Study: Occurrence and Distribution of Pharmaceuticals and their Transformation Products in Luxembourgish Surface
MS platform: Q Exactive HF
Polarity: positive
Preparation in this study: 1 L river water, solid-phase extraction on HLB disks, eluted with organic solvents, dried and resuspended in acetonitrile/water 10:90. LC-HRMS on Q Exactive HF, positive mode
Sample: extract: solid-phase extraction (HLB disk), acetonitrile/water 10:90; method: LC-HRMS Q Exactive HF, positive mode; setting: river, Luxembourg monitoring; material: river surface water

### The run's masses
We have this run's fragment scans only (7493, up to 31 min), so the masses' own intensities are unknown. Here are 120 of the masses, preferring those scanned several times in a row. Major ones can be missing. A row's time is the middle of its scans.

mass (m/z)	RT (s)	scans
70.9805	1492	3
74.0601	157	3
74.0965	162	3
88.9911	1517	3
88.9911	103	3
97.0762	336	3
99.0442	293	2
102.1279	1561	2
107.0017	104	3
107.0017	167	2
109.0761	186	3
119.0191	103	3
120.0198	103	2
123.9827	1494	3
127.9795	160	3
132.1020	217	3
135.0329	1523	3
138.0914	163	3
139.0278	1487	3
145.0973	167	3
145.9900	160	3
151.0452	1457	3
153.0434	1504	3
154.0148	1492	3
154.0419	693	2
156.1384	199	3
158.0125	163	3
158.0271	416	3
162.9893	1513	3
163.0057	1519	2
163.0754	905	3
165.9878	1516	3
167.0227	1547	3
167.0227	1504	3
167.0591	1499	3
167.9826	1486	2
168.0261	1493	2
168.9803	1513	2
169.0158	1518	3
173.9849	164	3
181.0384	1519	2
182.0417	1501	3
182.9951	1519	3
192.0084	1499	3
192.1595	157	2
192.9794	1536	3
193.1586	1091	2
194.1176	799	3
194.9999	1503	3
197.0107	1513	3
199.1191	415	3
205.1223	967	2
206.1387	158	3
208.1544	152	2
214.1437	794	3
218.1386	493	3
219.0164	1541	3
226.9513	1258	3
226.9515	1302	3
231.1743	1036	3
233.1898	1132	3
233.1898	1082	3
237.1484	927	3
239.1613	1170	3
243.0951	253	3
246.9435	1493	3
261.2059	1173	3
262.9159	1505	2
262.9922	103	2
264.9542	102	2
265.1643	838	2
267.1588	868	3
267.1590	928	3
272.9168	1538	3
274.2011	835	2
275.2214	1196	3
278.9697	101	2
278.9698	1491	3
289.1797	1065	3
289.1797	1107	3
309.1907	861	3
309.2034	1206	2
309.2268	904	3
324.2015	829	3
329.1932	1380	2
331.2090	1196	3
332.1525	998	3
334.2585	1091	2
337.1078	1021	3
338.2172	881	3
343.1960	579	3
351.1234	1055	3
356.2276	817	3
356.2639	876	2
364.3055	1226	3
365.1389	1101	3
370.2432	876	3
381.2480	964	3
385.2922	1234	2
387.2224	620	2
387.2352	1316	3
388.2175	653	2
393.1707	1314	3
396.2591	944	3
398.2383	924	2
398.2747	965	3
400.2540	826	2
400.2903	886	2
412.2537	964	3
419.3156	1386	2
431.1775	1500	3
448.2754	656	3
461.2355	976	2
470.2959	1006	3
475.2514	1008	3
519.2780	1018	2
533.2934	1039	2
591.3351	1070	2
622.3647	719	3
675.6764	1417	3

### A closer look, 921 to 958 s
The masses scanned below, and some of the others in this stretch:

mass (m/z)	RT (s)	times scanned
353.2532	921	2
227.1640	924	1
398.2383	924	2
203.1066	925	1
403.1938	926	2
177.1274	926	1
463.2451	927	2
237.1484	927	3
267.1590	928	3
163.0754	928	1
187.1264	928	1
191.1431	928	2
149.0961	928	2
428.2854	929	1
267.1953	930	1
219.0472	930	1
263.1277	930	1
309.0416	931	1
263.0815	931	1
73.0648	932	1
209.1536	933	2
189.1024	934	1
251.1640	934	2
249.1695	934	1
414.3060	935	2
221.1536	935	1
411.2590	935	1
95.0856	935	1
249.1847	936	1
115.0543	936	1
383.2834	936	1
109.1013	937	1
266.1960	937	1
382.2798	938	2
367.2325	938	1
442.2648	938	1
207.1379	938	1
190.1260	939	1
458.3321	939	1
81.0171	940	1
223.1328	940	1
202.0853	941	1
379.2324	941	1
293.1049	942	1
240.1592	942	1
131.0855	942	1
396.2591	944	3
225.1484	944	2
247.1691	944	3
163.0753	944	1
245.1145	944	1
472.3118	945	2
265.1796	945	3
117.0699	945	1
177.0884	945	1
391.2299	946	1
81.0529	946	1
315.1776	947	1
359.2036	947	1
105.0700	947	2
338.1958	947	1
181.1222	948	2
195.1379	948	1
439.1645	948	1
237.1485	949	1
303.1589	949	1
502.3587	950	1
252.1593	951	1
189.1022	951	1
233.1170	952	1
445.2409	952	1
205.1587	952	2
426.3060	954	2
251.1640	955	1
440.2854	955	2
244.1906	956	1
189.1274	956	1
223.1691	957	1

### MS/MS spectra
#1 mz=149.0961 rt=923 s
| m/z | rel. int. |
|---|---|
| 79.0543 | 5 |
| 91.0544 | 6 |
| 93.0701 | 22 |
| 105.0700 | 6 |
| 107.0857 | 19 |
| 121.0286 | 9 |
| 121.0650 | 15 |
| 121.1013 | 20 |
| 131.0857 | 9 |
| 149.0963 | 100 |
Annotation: Ion formula C10H13O+; adduct and structure open. (p = 1.00).
Peak formulas, by exact mass:
- 79.0543 C6H7+
- 91.0544 C7H7+
- 93.0701 C7H9+
- 105.0700 C8H9+
- 107.0857 C8H11+
- 121.0650 C8H9O+
- 121.1013 C9H13+
- 131.0857 C10H11+
- 149.0963 C10H13O+ precursor

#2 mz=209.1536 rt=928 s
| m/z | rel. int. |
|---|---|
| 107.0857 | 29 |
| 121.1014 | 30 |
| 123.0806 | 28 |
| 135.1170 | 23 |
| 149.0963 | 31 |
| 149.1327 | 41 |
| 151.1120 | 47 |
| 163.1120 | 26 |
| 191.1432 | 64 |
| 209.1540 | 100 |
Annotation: Ion formula C13H21O2+; adduct and structure open. (p = 1.00).
Peak formulas, by exact mass:
- 107.0857 C8H11+
- 121.1014 C9H13+
- 123.0806 C8H11O+
- 135.1170 C10H15+
- 149.0963 C10H13O+
- 149.1327 C11H17+
- 151.1120 C10H15O+
- 163.1120 C11H15O+
- 191.1432 C13H19O+
- 209.1540 C13H21O2+ precursor

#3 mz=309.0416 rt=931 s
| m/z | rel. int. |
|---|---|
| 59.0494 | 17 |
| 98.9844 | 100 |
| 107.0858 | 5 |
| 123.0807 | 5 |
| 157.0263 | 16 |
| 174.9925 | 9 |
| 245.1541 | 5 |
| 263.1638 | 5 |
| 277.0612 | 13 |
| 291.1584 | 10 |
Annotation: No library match. Formula: undetermined. Fragments with one fitting formula: 123.0807 C8H11O+, 107.0858 C8H11+, 59.0494 C3H7O+.

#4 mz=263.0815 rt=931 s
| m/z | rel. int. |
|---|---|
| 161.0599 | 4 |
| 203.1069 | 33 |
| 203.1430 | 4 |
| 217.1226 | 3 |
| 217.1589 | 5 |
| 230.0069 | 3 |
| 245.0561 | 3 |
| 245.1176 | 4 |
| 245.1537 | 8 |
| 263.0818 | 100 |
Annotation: Tentative composition C16H11N2O2+. This spectrum alone may not be enough to confirm it.

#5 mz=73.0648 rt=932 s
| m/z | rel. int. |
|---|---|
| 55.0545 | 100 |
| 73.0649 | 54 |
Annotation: Ion C4H9O+, likely [M+H]+ of C4H8O; structure open. (p = 0.95). Class: Organooxygen compounds.
Peak formulas, by exact mass:
- 55.0545 C4H7+
- 73.0649 C4H9O+ precursor
Ranked candidates for C4H8O [M+H]+:
- Butanone, CCC(C)=O: 47%
- 2-methylpropanal, CC(C)C=O: 11%
- none of these: 42%

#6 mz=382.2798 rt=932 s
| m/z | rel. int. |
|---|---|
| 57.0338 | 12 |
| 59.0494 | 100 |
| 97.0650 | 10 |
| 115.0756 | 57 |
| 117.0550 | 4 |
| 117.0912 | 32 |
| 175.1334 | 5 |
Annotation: Ion C18H40NO7+, likely [M+NH4]+ of C18H36O7; structure open. (p = 0.98). Class: Organooxygen compounds.
Peak formulas, by exact mass:
- 57.0338 C3H5O+
- 59.0494 C3H7O+
- 97.0650 C6H9O+
- 115.0756 C6H11O2+
- 117.0550 C5H9O3+
- 117.0912 C6H13O2+
- 175.1334 C9H19O3+

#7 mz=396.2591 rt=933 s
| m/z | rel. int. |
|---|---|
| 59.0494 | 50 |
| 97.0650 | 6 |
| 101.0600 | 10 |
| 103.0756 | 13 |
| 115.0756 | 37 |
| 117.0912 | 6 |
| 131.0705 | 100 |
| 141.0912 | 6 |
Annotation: Ion C18H38NO8+, likely [M+NH4]+ of C18H34O8; structure open. (p = 0.92).
Peak formulas, by exact mass:
- 59.0494 C3H7O+
- 97.0650 C6H9O+
- 101.0600 C5H9O2+
- 103.0756 C5H11O2+
- 115.0756 C6H11O2+
- 117.0912 C6H13O2+
- 131.0705 C6H11O3+
- 141.0912 C8H13O2+

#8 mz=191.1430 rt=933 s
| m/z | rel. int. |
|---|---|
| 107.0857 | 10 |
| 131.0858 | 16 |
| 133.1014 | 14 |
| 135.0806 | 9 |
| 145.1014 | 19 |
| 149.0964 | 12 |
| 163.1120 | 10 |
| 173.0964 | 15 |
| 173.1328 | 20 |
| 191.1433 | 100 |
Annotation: Ion formula C13H19O+; adduct and structure open. (p = 1.00).
Peak formulas, by exact mass:
- 107.0857 C8H11+
- 131.0858 C10H11+
- 133.1014 C10H13+
- 135.0806 C9H11O+
- 145.1014 C11H13+
- 149.0964 C10H13O+
- 163.1120 C11H15O+
- 173.1328 C13H17+
- 191.1433 C13H19O+ precursor

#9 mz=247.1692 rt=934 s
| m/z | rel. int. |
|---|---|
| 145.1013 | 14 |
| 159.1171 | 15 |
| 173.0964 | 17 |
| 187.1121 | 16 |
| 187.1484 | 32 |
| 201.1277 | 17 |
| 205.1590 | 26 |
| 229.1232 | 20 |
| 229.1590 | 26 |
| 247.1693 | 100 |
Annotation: Ion formula C16H23O2+; adduct and structure open. (p = 0.99).
Peak formulas, by exact mass:
- 145.1013 C11H13+
- 159.1171 C12H15+
- 173.0964 C12H13O+
- 187.1121 C13H15O+
- 187.1484 C14H19+
- 201.1277 C14H17O+
- 205.1590 C14H21O+
- 229.1590 C16H21O+
- 247.1693 C16H23O2+ precursor

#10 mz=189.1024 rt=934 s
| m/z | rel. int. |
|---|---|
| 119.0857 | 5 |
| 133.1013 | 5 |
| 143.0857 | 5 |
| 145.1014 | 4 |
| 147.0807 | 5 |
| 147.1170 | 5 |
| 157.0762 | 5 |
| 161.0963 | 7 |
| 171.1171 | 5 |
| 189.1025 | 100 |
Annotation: Tentative composition C11H13N2O+.

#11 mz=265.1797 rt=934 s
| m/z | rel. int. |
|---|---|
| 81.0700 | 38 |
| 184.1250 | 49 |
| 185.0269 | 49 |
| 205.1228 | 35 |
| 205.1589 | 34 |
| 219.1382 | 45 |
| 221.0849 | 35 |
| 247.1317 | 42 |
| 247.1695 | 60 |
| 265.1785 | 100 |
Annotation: Ion formula C16H25O3+; adduct and structure open. (p = 0.97).
Peak formulas, by exact mass:
- 81.0700 C6H9+
- 184.1250 C14H16+•
- 205.1228 C13H17O2+
- 205.1589 C14H21O+
- 219.1382 C14H19O2+
- 247.1695 C16H23O2+
- 265.1785 C16H25O3+ precursor

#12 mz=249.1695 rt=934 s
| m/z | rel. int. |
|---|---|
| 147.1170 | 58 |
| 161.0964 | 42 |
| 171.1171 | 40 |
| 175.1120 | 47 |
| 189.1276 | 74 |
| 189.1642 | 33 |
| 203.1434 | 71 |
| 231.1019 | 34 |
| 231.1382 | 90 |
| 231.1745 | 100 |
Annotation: Tentative composition C12H25O5+. This spectrum alone may not be enough to confirm it.

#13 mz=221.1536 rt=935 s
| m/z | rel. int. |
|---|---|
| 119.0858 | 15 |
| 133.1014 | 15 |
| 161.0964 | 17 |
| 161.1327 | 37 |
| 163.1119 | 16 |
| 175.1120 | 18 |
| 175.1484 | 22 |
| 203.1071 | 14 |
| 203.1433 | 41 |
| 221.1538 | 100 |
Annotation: Ion formula C14H21O2+; adduct and structure open. (p = 0.99).
Peak formulas, by exact mass:
- 119.0858 C9H11+
- 133.1014 C10H13+
- 161.0964 C11H13O+
- 161.1327 C12H17+
- 163.1119 C11H15O+
- 175.1120 C12H15O+
- 175.1484 C13H19+
- 203.1433 C14H19O+
- 221.1538 C14H21O2+ precursor

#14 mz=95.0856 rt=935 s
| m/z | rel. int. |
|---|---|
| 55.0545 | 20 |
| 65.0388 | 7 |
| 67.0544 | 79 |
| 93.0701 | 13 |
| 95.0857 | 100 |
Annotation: Ion formula C7H11+; adduct and structure open. (p = 1.00).
Peak formulas, by exact mass:
- 55.0545 C4H7+
- 65.0388 C5H5+
- 67.0544 C5H7+
- 95.0857 C7H11+ precursor

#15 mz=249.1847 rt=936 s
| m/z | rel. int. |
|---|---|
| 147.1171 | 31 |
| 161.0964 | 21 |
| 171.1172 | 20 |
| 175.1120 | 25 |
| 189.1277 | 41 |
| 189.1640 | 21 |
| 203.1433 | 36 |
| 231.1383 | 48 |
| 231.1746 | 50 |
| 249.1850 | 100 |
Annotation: Ion formula C16H25O2+; adduct and structure open. (p = 1.00).
Peak formulas, by exact mass:
- 147.1171 C11H15+
- 161.0964 C11H13O+
- 171.1172 C13H15+
- 175.1120 C12H15O+
- 189.1277 C13H17O+
- 189.1640 C14H21+
- 203.1433 C14H19O+
- 231.1746 C16H23O+
- 249.1850 C16H25O2+ precursor

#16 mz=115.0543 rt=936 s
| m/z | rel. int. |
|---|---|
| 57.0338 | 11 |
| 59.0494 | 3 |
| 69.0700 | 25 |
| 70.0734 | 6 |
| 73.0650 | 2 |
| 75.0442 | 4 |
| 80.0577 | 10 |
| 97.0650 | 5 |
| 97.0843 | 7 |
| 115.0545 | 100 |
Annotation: Tentative composition C9H7+. Possibly formed in the source.

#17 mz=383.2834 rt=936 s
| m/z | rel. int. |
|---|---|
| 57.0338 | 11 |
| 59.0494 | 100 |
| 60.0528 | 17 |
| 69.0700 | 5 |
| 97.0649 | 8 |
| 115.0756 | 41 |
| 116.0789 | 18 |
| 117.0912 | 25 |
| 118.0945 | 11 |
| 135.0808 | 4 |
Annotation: Ion C18H40NO7+, likely [M+NH4]+ of C18H36O7; structure open. (p = 0.87) Class: Organooxygen compounds. What was isolated is the M+1 isotope of that ion.

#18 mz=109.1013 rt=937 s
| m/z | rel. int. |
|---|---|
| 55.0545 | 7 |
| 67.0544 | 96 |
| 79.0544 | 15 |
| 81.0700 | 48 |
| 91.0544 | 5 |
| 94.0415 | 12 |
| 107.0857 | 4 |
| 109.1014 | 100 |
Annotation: Ion formula C8H13+; adduct and structure open. (p = 1.00).
Peak formulas, by exact mass:
- 55.0545 C4H7+
- 67.0544 C5H7+
- 79.0544 C6H7+
- 81.0700 C6H9+
- 109.1014 C8H13+ precursor

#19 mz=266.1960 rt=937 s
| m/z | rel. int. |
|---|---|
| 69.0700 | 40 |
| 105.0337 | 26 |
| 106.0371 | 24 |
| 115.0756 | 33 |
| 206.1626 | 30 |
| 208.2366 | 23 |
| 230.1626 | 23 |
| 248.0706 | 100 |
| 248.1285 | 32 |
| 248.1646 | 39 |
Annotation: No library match. Formula: undetermined.

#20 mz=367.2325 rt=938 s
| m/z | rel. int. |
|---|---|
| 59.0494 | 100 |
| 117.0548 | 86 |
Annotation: Tentative composition C17H35O8+. (p = 0.51).
Peak formulas, by exact mass:
- 59.0494 C3H7O+
- 117.0548 C5H9O3+

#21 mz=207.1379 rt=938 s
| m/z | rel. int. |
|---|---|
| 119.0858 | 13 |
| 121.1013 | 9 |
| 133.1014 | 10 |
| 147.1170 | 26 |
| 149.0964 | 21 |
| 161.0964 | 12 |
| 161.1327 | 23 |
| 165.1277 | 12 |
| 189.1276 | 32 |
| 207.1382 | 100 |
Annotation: Ion formula C13H19O2+; adduct and structure open. (p = 1.00).
Peak formulas, by exact mass:
- 119.0858 C9H11+
- 121.1013 C9H13+
- 133.1014 C10H13+
- 147.1170 C11H15+
- 149.0964 C10H13O+
- 161.0964 C11H13O+
- 161.1327 C12H17+
- 165.1277 C11H17O+
- 189.1276 C13H17O+
- 207.1382 C13H19O2+ precursor

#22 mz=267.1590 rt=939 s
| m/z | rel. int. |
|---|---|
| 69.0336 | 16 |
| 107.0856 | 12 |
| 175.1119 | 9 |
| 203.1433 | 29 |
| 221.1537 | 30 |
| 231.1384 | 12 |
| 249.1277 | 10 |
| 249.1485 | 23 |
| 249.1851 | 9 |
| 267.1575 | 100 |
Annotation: [M+H]+ of C15H22O4; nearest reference CC(C(=O)O)=C1CCC2(C)CCC(O)C(C)C2C1=O, or a close isomer.
Peak formulas, by exact mass:
- 69.0336 C4H5O+
- 107.0856 C8H11+
- 175.1119 C12H15O+
- 203.1433 C14H19O+
- 221.1537 C14H21O2+
- 231.1384 C15H19O2+
- 249.1485 C15H21O3+
- 267.1575 C15H23O4+ precursor

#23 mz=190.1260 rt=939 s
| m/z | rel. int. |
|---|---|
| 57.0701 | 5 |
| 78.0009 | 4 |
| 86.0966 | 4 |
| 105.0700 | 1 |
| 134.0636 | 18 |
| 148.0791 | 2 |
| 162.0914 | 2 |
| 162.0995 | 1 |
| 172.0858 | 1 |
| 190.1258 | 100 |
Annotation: Ion C9H20NOS+, likely [M+H]+ of C9H19NOS; structure open. (p = 0.85).
Peak formulas, by exact mass:
- 57.0701 C4H9+
- 78.0009 CH4NOS+
- 86.0966 C5H12N+
- 134.0636 C5H12NOS+
- 148.0791 C6H14NOS+
- 190.1258 C9H20NOS+ precursor

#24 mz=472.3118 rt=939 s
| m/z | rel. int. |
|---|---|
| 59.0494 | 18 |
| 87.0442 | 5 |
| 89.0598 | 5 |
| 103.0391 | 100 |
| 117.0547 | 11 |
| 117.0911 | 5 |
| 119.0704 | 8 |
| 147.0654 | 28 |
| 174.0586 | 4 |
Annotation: Ion C21H46NO10+, likely [M+NH4]+ of C21H42O10; structure open. (p = 0.97).
Peak formulas, by exact mass:
- 59.0494 C3H7O+
- 87.0442 C4H7O2+
- 89.0598 C4H9O2+
- 103.0391 C4H7O3+
- 117.0547 C5H9O3+
- 117.0911 C6H13O2+
- 119.0704 C5H11O3+
- 147.0654 C6H11O4+

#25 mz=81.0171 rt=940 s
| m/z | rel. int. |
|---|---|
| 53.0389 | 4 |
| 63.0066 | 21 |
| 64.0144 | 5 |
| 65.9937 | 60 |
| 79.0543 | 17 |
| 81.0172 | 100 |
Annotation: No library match. Formula: undetermined. Mass differences fit H2O to 63.0066.

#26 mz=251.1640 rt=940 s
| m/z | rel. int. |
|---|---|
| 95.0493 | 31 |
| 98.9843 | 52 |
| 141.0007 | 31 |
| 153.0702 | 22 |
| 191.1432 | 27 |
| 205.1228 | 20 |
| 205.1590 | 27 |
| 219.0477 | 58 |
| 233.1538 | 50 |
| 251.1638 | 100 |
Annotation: Ion C15H23O3+, likely [M+H]+ of C15H22O3; structure open. (p = 0.92).
Peak formulas, by exact mass:
- 95.0493 C6H7O+
- 153.0702 C12H9+
- 191.1432 C13H19O+
- 205.1228 C13H17O2+
- 205.1590 C14H21O+
- 233.1538 C15H21O2+
- 251.1638 C15H23O3+ precursor

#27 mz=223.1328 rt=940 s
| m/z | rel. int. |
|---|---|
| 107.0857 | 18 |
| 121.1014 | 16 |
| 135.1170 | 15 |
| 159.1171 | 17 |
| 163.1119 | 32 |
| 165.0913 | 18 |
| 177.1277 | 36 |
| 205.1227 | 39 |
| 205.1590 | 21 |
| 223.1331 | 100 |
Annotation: Ion formula C13H19O3+; adduct and structure open. (p = 1.00).
Peak formulas, by exact mass:
- 107.0857 C8H11+
- 121.1014 C9H13+
- 135.1170 C10H15+
- 159.1171 C12H15+
- 163.1119 C11H15O+
- 165.0913 C10H13O2+
- 177.1277 C12H17O+
- 205.1227 C13H17O2+
- 223.1331 C13H19O3+ precursor

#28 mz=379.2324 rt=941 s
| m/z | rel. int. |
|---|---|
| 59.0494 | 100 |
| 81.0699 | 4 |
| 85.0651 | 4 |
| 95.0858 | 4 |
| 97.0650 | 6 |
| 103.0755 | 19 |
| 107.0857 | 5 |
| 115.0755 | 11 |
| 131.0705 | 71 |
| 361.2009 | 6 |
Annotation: Elutes with scan 7, and the two masses fit one molecule, C18H34O8, as [M+NH4]+ there and [M+H]+ here. The ion is then C18H35O8+.
Peak formulas, by exact mass:
- 59.0494 C3H7O+
- 81.0699 C6H9+
- 85.0651 C5H9O+
- 95.0858 C7H11+
- 97.0650 C6H9O+
- 103.0755 C5H11O2+
- 107.0857 C8H11+
- 115.0755 C6H11O2+
- 131.0705 C6H11O3+

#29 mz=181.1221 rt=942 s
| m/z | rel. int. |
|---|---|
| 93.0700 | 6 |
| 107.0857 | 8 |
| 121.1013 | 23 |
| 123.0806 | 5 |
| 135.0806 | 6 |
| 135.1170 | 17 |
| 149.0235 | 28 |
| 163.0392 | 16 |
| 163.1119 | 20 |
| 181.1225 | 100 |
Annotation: Ion formula C11H17O2+; adduct and structure open. (p = 0.99).
Peak formulas, by exact mass:
- 93.0700 C7H9+
- 107.0857 C8H11+
- 121.1013 C9H13+
- 123.0806 C8H11O+
- 135.0806 C9H11O+
- 135.1170 C10H15+
- 163.1119 C11H15O+
- 181.1225 C11H17O2+ precursor

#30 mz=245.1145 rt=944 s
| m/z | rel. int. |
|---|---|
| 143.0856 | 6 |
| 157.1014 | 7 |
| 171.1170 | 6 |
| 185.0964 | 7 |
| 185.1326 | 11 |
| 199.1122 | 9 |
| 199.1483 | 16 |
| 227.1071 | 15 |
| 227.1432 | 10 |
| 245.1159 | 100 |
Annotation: Ion formula C13H18NaO3+; adduct and structure open. Another ion of the same compound would help confirm this.

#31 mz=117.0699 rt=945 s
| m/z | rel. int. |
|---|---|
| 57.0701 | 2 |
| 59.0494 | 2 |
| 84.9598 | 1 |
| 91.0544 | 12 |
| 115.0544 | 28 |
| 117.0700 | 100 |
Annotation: Ion formula C9H9+; adduct and structure open.

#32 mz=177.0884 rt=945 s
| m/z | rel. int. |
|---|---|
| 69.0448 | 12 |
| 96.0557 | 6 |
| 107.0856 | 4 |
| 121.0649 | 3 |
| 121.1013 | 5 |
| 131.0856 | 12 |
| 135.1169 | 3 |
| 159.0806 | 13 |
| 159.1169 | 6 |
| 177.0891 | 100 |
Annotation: Tentative composition C7H9N6+. A better scan would help confirm this.

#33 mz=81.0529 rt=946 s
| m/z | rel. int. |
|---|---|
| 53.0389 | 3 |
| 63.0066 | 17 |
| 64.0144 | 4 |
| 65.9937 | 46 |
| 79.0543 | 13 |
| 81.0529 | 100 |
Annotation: Tentative composition C5H6N+. What was isolated is the M+1 isotope of that ion.

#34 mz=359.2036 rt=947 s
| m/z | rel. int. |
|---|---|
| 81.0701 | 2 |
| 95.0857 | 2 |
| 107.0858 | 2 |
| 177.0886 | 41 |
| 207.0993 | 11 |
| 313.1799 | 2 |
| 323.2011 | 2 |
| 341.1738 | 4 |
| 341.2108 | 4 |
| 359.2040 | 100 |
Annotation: Ion formula C14H27N6O5+; adduct and structure open. (p = 0.95). Class: Organonitrogen compounds. A better scan would help confirm this.
Peak formulas, by exact mass:
- 81.0701 C6H9+
- 95.0857 C7H11+
- 107.0858 C8H11+
- 177.0886 C7H9N6+
- 359.2040 C14H27N6O5+ precursor

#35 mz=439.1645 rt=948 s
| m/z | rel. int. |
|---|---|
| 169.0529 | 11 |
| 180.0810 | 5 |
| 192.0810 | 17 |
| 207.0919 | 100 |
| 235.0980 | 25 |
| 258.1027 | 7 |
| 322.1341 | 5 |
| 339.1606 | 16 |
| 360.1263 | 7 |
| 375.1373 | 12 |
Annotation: [M+H]+ of C22H23ClN6O2; a weak lead is CC(O)CCc1nc(Cl)c(CO)n1Cc1ccc(-c2ccccc2-c2nn[nH]n2)cc1 or something close to it. (p = 0.52).
Peak formulas, by exact mass:
- 169.0529 C8H10ClN2+
- 180.0810 C13H10N+
- 192.0810 C14H10N+
- 207.0919 C14H11N2+
- 235.0980 C14H11N4+
- 258.1027 C17H12N3+
- 339.1606 C22H19N4+
Ranked candidates for C22H23ClN6O2 [M+H]+:
- CC(O)CCc1nc(Cl)c(CO)n1Cc1ccc(-c2ccccc2-c2nn[nH]n2)cc1: 23%
- CCCC(O)c1nc(Cl)c(CO)n1Cc1ccc(-c2ccccc2-c2nn[nH]n2)cc1: 6%
- none of these: 71%

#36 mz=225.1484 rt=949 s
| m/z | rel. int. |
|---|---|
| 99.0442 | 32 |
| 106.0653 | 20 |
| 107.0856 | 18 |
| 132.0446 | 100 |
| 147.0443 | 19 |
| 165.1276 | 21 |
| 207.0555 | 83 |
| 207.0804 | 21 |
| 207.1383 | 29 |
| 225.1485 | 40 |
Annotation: Ion formula C13H21O3+; adduct and structure open. A better scan would help confirm this.

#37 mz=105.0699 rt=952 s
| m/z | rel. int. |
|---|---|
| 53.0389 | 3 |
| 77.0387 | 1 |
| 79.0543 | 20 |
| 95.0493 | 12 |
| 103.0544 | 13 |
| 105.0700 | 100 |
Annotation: Ion formula C8H9+; adduct and structure open.

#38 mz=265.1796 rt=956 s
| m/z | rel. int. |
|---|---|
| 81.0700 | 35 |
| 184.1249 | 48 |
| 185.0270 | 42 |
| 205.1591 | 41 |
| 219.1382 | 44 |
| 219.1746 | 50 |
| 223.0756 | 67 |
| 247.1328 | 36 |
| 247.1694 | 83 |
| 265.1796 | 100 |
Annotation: Ion C16H25O3+, likely [M+H]+ of C16H24O3; structure open. (p = 0.72).
Peak formulas, by exact mass:
- 81.0700 C6H9+
- 184.1249 C14H16+•
- 205.1591 C14H21O+
- 219.1382 C14H19O2+
- 219.1746 C15H23O+
- 247.1694 C16H23O2+
- 265.1796 C16H25O3+ precursor

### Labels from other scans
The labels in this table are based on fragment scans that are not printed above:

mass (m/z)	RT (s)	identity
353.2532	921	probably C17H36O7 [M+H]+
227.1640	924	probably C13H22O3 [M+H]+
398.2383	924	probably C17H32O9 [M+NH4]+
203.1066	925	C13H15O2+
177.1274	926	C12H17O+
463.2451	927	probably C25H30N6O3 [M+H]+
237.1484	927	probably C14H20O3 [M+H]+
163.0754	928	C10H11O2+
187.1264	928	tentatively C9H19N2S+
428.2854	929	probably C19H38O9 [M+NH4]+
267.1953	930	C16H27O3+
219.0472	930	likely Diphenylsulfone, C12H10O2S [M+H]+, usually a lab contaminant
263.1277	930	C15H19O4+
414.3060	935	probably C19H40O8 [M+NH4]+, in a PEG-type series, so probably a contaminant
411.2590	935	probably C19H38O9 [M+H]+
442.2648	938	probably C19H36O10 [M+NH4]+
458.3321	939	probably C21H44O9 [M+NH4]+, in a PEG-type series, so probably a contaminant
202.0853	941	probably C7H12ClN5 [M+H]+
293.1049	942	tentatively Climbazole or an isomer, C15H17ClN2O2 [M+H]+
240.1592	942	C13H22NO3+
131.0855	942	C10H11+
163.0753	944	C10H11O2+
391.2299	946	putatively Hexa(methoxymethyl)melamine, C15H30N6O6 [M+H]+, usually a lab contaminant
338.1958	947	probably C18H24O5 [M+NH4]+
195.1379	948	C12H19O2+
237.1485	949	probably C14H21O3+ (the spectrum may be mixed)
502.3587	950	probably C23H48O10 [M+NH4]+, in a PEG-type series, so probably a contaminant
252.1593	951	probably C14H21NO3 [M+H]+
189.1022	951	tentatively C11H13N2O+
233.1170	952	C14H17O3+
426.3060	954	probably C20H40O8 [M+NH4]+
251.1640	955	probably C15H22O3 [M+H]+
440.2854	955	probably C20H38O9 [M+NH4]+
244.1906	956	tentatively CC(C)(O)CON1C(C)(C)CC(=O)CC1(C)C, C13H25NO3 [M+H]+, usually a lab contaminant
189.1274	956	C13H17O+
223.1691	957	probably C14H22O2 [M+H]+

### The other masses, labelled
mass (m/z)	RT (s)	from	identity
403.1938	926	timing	probably [M+Na]+ of the molecule that gives 398.2383 (C17H32O9)
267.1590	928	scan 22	tentatively CC(C(=O)O)=C1CCC2(C)CCC(O)C(C)C2C1=O or an isomer, C15H22O4 [M+H]+
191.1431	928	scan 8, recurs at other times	C13H19O+ (perhaps background, or a peak's tail)
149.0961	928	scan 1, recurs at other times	C10H13O+ (perhaps background, or a peak's tail)
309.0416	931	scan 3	unknown
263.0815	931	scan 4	tentatively C16H11N2O2+
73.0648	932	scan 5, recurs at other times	probably C4H8O [M+H]+ (perhaps background, or a peak's tail)
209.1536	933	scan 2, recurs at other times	C13H21O2+ (perhaps background, or a peak's tail)
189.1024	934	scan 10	tentatively C11H13N2O+
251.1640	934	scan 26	probably C15H22O3 [M+H]+
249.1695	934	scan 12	tentatively C12H25O5+
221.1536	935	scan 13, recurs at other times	C14H21O2+ (perhaps background, or a peak's tail)
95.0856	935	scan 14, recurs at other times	C7H11+ (perhaps background, or a peak's tail)
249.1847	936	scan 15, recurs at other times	C16H25O2+ (perhaps background, or a peak's tail)
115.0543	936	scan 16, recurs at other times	tentatively C9H7+ (perhaps background, or a peak's tail)
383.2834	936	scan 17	perhaps an isotope peak of C18H40NO7+
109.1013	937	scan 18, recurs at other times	C8H13+ (perhaps background, or a peak's tail)
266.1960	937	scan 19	unknown
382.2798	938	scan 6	probably C18H36O7 [M+NH4]+
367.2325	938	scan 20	tentatively C17H35O8+
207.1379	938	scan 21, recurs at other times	C13H19O2+ (perhaps background, or a peak's tail)
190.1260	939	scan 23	probably C9H19NOS [M+H]+
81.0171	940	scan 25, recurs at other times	unknown (perhaps background, or a peak's tail)
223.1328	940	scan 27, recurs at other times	C13H19O3+ (perhaps background, or a peak's tail)
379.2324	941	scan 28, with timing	probably [M+H]+ of the molecule that gives 396.2591 (C18H34O8)
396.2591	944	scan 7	probably C18H34O8 [M+NH4]+
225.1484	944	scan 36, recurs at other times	probably C13H21O3+ (perhaps background, or a peak's tail)
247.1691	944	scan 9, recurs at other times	C16H23O2+ (perhaps background, or a peak's tail)
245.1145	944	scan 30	probably C13H18NaO3+
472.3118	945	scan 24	probably C21H42O10 [M+NH4]+
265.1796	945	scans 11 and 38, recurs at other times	probably C16H24O3 [M+H]+ (perhaps background, or a peak's tail)
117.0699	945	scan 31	probably C9H9+
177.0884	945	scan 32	tentatively C7H9N6+
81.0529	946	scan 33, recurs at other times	perhaps an isotope peak of C5H6N+ (perhaps background, or a peak's tail)
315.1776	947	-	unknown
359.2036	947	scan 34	probably C14H27N6O5+
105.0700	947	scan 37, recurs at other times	probably C8H9+ (perhaps background, or a peak's tail)
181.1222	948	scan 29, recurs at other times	C11H17O2+ (perhaps background, or a peak's tail)
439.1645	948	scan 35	tentatively CC(O)CCc1nc(Cl)c(CO)n1Cc1ccc(-c2ccccc2-c2nn[nH]n2)cc1 or an isomer, C22H23ClN6O2 [M+H]+
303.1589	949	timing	probably [M+H-H2O]+ of the molecule that gives 338.1958 (C18H24O5)
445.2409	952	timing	probably [M+Na]+ of the molecule that gives 440.2854 (C20H38O9)
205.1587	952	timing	probably [M+H-H2O]+ of the molecule that gives 223.1691 (C14H22O2)

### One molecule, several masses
- At 924 s, 2 masses probably come from one molecule, C17H32O9: 398.2383 [M+NH4]+ and 403.1938 [M+Na]+.
- At 944 s, 2 masses probably come from one molecule, C18H34O8: 396.2591 [M+NH4]+ and 379.2324 [M+H]+.
- At 947 s, 2 masses probably come from one molecule, C18H24O5: 338.1958 [M+NH4]+ and 303.1589 [M+H-H2O]+.
- At 955 s, 2 masses probably come from one molecule, C20H38O9: 440.2854 [M+NH4]+ and 445.2409 [M+Na]+.
- At 957 s, 2 masses probably come from one molecule, C14H22O2: 223.1691 [M+H]+ and 205.1587 [M+H-H2O]+.